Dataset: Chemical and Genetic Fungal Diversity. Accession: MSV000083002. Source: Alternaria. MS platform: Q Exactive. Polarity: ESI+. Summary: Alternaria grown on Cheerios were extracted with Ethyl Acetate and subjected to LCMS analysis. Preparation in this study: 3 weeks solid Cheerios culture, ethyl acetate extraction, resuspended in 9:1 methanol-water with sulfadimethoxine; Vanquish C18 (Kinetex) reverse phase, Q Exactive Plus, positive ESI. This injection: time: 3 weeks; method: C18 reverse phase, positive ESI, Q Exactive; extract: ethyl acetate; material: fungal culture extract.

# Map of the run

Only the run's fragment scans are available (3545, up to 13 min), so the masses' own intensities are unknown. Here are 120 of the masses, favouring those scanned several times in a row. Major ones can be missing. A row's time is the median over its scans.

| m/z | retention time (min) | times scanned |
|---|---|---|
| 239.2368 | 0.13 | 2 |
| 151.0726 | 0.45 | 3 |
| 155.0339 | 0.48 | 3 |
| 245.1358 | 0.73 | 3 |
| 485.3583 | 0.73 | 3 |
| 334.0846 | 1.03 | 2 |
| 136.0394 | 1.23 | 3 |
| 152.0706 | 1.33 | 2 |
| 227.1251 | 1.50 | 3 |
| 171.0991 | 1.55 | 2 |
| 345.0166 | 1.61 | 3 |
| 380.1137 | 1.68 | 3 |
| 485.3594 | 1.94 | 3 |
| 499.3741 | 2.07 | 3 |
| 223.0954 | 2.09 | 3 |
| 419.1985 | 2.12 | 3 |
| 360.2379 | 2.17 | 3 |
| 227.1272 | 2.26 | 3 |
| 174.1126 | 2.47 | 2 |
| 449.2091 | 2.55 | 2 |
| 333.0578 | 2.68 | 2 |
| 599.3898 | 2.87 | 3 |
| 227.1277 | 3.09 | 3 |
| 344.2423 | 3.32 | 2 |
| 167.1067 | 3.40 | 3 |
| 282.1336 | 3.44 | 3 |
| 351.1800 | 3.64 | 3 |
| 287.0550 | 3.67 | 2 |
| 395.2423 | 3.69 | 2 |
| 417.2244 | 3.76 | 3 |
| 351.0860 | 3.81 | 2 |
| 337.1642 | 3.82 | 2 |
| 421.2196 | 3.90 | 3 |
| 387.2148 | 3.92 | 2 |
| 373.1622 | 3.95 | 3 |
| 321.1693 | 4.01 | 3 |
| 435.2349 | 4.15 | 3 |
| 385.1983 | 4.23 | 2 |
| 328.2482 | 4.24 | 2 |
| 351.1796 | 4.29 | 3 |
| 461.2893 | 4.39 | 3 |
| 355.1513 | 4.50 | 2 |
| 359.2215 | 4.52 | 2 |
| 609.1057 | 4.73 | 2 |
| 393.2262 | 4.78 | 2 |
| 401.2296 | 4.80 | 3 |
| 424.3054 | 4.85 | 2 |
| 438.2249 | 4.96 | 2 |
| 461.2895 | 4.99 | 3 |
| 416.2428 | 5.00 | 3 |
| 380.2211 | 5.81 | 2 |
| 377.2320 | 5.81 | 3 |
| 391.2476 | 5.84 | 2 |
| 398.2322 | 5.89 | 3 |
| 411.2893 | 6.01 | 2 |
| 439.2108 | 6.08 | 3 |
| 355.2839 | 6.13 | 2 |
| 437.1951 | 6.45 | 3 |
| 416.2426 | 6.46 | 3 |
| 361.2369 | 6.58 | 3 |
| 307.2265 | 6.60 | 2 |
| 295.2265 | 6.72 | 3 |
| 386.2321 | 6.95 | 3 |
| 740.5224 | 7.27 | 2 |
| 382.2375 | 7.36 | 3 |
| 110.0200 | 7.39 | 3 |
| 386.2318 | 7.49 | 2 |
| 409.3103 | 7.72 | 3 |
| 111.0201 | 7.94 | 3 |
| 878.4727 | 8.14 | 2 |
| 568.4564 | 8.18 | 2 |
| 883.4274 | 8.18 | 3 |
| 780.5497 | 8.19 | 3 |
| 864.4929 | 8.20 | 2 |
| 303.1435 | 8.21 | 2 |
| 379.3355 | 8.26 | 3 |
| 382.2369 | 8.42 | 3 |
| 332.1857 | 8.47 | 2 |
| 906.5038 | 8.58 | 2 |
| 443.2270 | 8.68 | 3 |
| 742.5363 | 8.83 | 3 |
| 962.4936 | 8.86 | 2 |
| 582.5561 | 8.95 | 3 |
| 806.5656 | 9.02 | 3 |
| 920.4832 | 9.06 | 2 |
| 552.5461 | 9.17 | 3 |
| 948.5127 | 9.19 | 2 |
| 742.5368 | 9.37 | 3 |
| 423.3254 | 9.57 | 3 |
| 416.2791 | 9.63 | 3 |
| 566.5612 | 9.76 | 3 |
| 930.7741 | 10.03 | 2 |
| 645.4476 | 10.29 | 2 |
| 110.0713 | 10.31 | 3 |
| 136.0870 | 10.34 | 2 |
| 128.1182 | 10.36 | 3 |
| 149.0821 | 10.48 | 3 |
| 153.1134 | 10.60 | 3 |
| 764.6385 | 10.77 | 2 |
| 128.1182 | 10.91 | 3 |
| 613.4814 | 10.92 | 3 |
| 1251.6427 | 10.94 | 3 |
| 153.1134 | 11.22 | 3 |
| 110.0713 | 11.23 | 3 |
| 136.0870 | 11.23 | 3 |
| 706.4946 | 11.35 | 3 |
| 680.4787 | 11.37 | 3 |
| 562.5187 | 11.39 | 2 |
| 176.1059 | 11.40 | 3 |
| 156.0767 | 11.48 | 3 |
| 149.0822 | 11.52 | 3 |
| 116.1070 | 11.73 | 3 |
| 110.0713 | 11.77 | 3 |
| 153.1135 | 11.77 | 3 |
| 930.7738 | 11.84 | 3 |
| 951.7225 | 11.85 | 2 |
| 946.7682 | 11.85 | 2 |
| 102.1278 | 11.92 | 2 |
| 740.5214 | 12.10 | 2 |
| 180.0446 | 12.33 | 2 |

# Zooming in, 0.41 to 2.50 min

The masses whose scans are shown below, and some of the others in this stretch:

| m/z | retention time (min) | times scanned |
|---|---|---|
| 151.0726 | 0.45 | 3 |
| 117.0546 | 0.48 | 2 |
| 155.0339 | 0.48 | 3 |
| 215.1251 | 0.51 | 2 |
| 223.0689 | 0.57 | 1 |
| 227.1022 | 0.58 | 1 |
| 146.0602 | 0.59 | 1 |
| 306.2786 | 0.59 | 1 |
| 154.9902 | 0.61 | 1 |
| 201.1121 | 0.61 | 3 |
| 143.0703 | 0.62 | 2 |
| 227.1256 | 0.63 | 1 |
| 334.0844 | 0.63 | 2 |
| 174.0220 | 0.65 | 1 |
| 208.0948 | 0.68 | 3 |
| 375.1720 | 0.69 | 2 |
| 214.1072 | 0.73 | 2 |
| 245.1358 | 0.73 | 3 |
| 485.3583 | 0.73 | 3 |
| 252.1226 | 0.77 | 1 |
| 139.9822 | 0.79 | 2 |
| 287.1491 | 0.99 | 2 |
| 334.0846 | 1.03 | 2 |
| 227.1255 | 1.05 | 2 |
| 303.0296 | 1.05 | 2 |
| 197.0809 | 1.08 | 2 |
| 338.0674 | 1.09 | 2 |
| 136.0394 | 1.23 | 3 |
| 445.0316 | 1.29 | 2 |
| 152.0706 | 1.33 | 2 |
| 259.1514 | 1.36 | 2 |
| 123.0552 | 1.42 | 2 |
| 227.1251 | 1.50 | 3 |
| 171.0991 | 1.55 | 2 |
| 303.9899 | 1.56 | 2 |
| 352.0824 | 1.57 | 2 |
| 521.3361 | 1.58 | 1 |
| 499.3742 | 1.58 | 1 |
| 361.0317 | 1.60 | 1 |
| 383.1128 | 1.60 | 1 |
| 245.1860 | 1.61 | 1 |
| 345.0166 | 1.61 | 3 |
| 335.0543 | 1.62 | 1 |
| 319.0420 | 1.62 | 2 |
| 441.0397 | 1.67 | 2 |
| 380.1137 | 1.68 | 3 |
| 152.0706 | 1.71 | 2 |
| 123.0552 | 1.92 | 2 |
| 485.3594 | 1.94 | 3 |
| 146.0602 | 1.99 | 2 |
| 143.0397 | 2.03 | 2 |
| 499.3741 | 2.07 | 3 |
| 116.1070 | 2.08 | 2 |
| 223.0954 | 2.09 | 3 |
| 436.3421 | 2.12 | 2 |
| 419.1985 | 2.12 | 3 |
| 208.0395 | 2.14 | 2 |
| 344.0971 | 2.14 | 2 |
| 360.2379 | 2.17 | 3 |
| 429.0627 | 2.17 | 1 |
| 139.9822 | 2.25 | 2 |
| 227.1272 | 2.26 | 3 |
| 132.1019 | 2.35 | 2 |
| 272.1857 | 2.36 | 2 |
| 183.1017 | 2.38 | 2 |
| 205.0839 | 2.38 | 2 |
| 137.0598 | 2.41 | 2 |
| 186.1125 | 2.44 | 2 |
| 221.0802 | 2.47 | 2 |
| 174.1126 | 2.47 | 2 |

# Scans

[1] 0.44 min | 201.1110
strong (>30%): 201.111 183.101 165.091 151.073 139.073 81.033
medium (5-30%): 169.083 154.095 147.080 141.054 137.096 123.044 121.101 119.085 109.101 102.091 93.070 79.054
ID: Likely formula C10H16O4 ([M+H]+, ion C10H17O4+). (p = 0.73)

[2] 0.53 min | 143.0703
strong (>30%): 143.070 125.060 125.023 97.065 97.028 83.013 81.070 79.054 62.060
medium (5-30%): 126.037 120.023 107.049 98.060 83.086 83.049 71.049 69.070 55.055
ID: Likely formula C7H10O3 ([M+H]+, ion C7H11O3+). (p = 0.83)

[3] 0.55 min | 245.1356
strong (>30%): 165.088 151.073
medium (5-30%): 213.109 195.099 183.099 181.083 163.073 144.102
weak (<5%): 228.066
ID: Ion formula probably C8H17N6O3+. This scan alone may not settle the call. (p = 0.69).
Ranked candidates for C8H16N6O3 [M+H]+:
- COCNc1nc(NCO)nc(NCOC)n1, p=0.25
- COCN(COC)c1nc(N)nc(NCO)n1, p=0.11
- other, p=0.64

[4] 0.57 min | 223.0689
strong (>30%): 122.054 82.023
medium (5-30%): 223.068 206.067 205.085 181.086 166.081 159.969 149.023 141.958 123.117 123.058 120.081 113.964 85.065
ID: The ion is C8H12N2NaO4+. This ion alone may not settle the call.

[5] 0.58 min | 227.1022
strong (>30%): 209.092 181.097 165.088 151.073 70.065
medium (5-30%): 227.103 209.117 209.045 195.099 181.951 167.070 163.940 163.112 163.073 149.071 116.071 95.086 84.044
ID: Likely formula C10H14N2O4 ([M+H]+, ion C10H15N2O4+). (p = 0.89). Class: Carboxylic acids and derivatives.
Ranked candidates for C10H14N2O4 [M+H]+:
- PyroGlu-Pro, O=C1CCC(C(=O)N2CCCC2C(=O)O)N1, p=0.10
- Cyclo(Pro-Glu), O=C(O)CCC1NC(=O)C2CCCN2C1=O, p=0.04
- other, p=0.86

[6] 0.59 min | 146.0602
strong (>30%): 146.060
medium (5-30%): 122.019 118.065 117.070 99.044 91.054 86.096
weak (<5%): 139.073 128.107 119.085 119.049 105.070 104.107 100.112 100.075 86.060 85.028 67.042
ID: Ion formula probably C9H8NO+.

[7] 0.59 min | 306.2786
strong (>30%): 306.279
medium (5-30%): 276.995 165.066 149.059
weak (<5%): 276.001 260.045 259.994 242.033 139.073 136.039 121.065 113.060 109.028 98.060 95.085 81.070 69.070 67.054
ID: Ion formula probably C20H36NO+.

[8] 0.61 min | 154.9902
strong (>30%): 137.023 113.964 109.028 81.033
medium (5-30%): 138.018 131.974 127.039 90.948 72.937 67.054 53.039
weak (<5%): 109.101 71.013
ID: Likely iron adduct ion: FeC4H7N2O+. (p = 0.93)

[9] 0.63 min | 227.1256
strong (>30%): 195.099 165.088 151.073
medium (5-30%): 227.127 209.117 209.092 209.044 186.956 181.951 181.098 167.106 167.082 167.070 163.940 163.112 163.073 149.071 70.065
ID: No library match. No formula scored well. Mass differences fit CH4O to 195.099. By mass alone: 70.065 C4H8N+.

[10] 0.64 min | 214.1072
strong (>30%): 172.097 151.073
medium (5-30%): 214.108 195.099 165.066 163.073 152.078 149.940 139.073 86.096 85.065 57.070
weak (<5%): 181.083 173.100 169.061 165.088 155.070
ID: Fragments: 172.097 C8H14NO3+, 86.096 C5H12N+, 85.065 C5H9O+, 57.070 C4H9+. Likely formula C10H15NO4 ([M+H]+, ion C10H16NO4+).

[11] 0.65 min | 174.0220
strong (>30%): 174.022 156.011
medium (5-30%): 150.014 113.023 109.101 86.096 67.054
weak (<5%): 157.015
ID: Ion formula probably C6H8NO3S+. (p = 0.64).
Ranked candidates for C6H7NO3S [M+H]+:
- 2-(1-hydroxyethyl)-1,3-thiazole-4-carboxylic acid, CC(O)c1nc(C(=O)O)cs1, p=0.14
- other, p=0.86

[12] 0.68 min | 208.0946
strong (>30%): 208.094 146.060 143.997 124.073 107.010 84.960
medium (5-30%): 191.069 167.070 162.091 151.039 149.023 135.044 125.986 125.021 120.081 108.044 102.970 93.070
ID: The ion is C9H15NNaO3+. This ion alone may not settle the call.

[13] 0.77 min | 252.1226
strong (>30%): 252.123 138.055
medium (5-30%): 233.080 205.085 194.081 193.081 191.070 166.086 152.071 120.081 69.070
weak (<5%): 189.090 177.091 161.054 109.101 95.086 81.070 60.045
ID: Ion formula probably C13H18NO4+. (p = 0.77)

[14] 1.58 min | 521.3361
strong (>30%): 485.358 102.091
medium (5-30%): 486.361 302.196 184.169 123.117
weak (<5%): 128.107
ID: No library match. No formula scored well. By mass alone: 123.117 C9H15+, 102.091 C5H12NO+.

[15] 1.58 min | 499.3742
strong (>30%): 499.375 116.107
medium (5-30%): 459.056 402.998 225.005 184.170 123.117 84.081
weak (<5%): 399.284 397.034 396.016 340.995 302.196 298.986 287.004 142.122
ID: Fragment formulas: 184.170 C11H22NO+, 123.117 C9H15+, 116.107 C6H14NO+, 84.081 C5H10N+. Likely formula C27H50N2O6 ([M+H]+, ion C27H51N2O6+). (p = 0.89)

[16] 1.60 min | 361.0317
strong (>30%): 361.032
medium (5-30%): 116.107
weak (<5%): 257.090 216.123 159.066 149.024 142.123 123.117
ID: The ion is C15H14KO8+. This ion alone may not settle the call.

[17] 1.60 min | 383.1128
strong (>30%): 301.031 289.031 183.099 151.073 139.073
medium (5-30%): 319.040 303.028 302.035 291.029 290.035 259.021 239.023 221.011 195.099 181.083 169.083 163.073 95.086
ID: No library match. No formula scored well. By mass alone: 95.086 C7H11+.

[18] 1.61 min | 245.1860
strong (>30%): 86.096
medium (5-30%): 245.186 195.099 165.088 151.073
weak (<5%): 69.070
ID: Likely formula C12H24N2O3 ([M+H]+, ion C12H25N2O3+). (p = 1.00). Class: Carboxylic acids and derivatives.
Ranked candidates for C12H24N2O3 [M+H]+:
- Isoleucylisoleucine, CCC(C)C(N)C(=O)NC(C(=O)O)C(C)CC, p=0.09
- H-Leu-Ile-OH, CCC(C)C(NC(=O)C(N)CC(C)C)C(=O)O, p=0.08
- Leucylleucine, CC(C)CC(N)C(=O)NC(CC(C)C)C(=O)O, p=0.07
- H-Ile-Leu-OH, CCC(C)C(N)C(=O)NC(CC(C)C)C(=O)O, p=0.05
- other, p=0.71

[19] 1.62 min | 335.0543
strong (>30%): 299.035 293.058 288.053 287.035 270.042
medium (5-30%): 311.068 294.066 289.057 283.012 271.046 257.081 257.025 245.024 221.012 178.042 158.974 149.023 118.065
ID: Fragment formulas: 299.035 C13H13Cl2N2O2+, 287.035 C12H13Cl2N2O2+, 257.025 C11H11Cl2N2O+, 149.023 C8H5O3+. Likely formula C13H16Cl2N2O4 ([M+H]+, ion C13H17Cl2N2O4+). (p = 0.87).
Ranked candidates for C13H16Cl2N2O4 [M+H]+:
- CC(=O)Nc1ccc(C(O)C(CO)NC(=O)C(Cl)Cl)cc1, p=0.50
- other, p=0.50

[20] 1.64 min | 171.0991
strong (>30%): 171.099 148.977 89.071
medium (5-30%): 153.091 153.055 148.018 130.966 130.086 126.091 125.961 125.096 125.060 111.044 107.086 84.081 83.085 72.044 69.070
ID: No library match. No formula scored well. By mass alone: 130.086 C6H12NO2+, 126.091 C7H12NO+, 125.060 C7H9O2+, 111.044 C6H7O2+.

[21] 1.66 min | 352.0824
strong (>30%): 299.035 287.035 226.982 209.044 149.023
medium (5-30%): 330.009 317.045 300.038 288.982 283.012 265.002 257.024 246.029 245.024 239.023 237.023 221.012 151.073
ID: Tentatively CC(=O)Nc1ccc(C(O)C(CO)NC(=O)C(Cl)Cl)cc1 or a related isomer (C13H16Cl2N2O4, [M+NH4]+). (p = 0.51).
Ranked candidates for C13H16Cl2N2O4 [M+NH4]+:
- CC(=O)Nc1ccc(C(O)C(CO)NC(=O)C(Cl)Cl)cc1, p=0.38
- other, p=0.62

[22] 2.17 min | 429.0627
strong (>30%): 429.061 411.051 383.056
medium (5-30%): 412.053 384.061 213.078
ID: Formula only (level 4): ion C17H11ClFN8O3+; adduct uncertain.

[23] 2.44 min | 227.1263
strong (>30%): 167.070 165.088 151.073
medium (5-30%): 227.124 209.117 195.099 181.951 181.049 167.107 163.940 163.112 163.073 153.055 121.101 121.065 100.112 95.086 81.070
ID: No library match. No formula scored well. Mass differences fit H2O to 209.117, CH2O2 + H2O to 163.112. By mass alone: 167.107 C10H15O2+, 163.112 C11H15O+, 153.055 C8H9O3+, 121.065 C8H9O+, 81.070 C6H9+.

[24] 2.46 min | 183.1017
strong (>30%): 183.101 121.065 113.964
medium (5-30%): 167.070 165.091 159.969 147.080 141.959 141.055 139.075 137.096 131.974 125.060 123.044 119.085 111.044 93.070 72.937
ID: Assigned product ions: 165.091 C10H13O2+, 139.075 C8H11O2+, 123.044 C7H7O2+, 121.065 C8H9O+. The ion is C10H15O3+. (p = 1.00)

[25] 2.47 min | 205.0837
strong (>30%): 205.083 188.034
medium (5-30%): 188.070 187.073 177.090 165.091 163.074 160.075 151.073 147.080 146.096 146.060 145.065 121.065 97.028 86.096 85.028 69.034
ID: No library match. No formula scored well. Mass differences fit H2O to 187.073, C2H2O to 163.074. By mass alone: 165.091 C10H13O2+, 121.065 C8H9O+, 97.028 C5H5O2+, 86.096 C5H12N+, 69.034 C4H5O+.

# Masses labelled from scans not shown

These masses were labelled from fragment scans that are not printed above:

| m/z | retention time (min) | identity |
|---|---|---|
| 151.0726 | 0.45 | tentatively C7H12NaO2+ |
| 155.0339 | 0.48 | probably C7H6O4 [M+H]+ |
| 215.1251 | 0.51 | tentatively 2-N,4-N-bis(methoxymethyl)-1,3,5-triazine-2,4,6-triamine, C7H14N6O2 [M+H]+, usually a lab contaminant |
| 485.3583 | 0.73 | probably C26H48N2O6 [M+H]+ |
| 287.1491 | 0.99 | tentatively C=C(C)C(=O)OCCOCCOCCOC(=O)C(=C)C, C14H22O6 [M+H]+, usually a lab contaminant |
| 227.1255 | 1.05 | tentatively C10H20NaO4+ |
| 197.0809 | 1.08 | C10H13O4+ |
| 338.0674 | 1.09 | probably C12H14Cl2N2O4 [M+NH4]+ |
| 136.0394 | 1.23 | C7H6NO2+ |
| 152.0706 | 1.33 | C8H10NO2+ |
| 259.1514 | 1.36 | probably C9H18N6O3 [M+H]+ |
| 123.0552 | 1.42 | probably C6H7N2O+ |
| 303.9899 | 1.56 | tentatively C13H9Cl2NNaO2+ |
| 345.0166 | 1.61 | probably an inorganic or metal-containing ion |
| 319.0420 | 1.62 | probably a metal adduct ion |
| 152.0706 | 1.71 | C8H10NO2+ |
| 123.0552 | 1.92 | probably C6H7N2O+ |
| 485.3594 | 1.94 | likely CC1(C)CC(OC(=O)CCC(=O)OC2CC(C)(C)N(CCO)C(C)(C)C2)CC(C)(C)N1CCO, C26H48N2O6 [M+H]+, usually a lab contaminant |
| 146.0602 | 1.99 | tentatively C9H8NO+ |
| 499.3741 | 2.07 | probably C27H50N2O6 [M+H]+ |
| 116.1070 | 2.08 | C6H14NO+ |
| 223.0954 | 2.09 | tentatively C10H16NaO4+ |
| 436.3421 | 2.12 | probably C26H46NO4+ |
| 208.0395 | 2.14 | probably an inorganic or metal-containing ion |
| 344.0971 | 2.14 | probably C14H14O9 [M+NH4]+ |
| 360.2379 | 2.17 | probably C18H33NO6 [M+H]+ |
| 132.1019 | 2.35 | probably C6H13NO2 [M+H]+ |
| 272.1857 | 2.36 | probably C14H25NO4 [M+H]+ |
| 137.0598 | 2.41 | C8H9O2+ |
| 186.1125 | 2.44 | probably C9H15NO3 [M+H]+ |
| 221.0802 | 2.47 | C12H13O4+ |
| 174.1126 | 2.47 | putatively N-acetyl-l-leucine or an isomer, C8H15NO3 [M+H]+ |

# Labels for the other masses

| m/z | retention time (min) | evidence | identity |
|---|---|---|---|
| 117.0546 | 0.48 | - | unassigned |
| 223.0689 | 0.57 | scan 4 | probably C8H12N2NaO4+ |
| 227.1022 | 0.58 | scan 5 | probably C10H14N2O4 [M+H]+ |
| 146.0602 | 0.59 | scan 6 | tentatively C9H8NO+ |
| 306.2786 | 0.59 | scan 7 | tentatively C20H36NO+ |
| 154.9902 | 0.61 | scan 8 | probably an iron adduct ion |
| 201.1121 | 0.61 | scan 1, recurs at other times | probably C10H16O4 [M+H]+ (perhaps background, or a peak's tail) |
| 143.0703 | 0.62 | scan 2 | probably C7H10O3 [M+H]+ |
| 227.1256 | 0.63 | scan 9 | unassigned |
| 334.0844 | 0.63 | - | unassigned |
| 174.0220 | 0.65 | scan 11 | tentatively C6H8NO3S+ |
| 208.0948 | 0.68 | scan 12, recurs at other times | probably C9H15NNaO3+ (perhaps background, or a peak's tail) |
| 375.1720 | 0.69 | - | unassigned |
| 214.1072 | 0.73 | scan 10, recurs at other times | probably C10H15NO4 [M+H]+ (perhaps background, or a peak's tail) |
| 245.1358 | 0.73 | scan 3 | tentatively C8H17N6O3+ |
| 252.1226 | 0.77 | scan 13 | tentatively C13H18NO4+ |
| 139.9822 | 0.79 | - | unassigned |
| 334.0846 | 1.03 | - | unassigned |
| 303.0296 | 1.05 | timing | probably [M+H-H2O]+ of the molecule that gives 338.0674 (C12H14Cl2N2O4) |
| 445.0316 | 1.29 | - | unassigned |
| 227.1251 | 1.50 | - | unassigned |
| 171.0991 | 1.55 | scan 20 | unassigned |
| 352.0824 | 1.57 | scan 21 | tentatively CC(=O)Nc1ccc(C(O)C(CO)NC(=O)C(Cl)Cl)cc1 or an isomer, C13H16Cl2N2O4 [M+NH4]+ |
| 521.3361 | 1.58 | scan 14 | unassigned |
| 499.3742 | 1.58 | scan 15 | probably C27H50N2O6 [M+H]+ |
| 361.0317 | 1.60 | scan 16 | probably C15H14KO8+ |
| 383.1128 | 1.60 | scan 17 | unassigned |
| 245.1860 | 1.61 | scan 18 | probably C12H24N2O3 [M+H]+ |
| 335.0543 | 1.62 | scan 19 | probably C13H16Cl2N2O4 [M+H]+ |
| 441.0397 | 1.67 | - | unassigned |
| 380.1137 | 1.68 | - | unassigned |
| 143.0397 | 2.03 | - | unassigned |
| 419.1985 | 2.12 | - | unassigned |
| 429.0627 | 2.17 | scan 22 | C17H11ClFN8O3+ |
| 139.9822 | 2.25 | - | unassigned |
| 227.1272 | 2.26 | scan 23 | unassigned |
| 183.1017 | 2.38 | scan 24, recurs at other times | C10H15O3+ (perhaps background, or a peak's tail) |
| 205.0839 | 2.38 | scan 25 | unassigned |

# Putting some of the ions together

- At 1.09 min, 2 masses probably come from one molecule, C12H14Cl2N2O4: 338.0674 [M+NH4]+ and 303.0296 [M+H-H2O]+.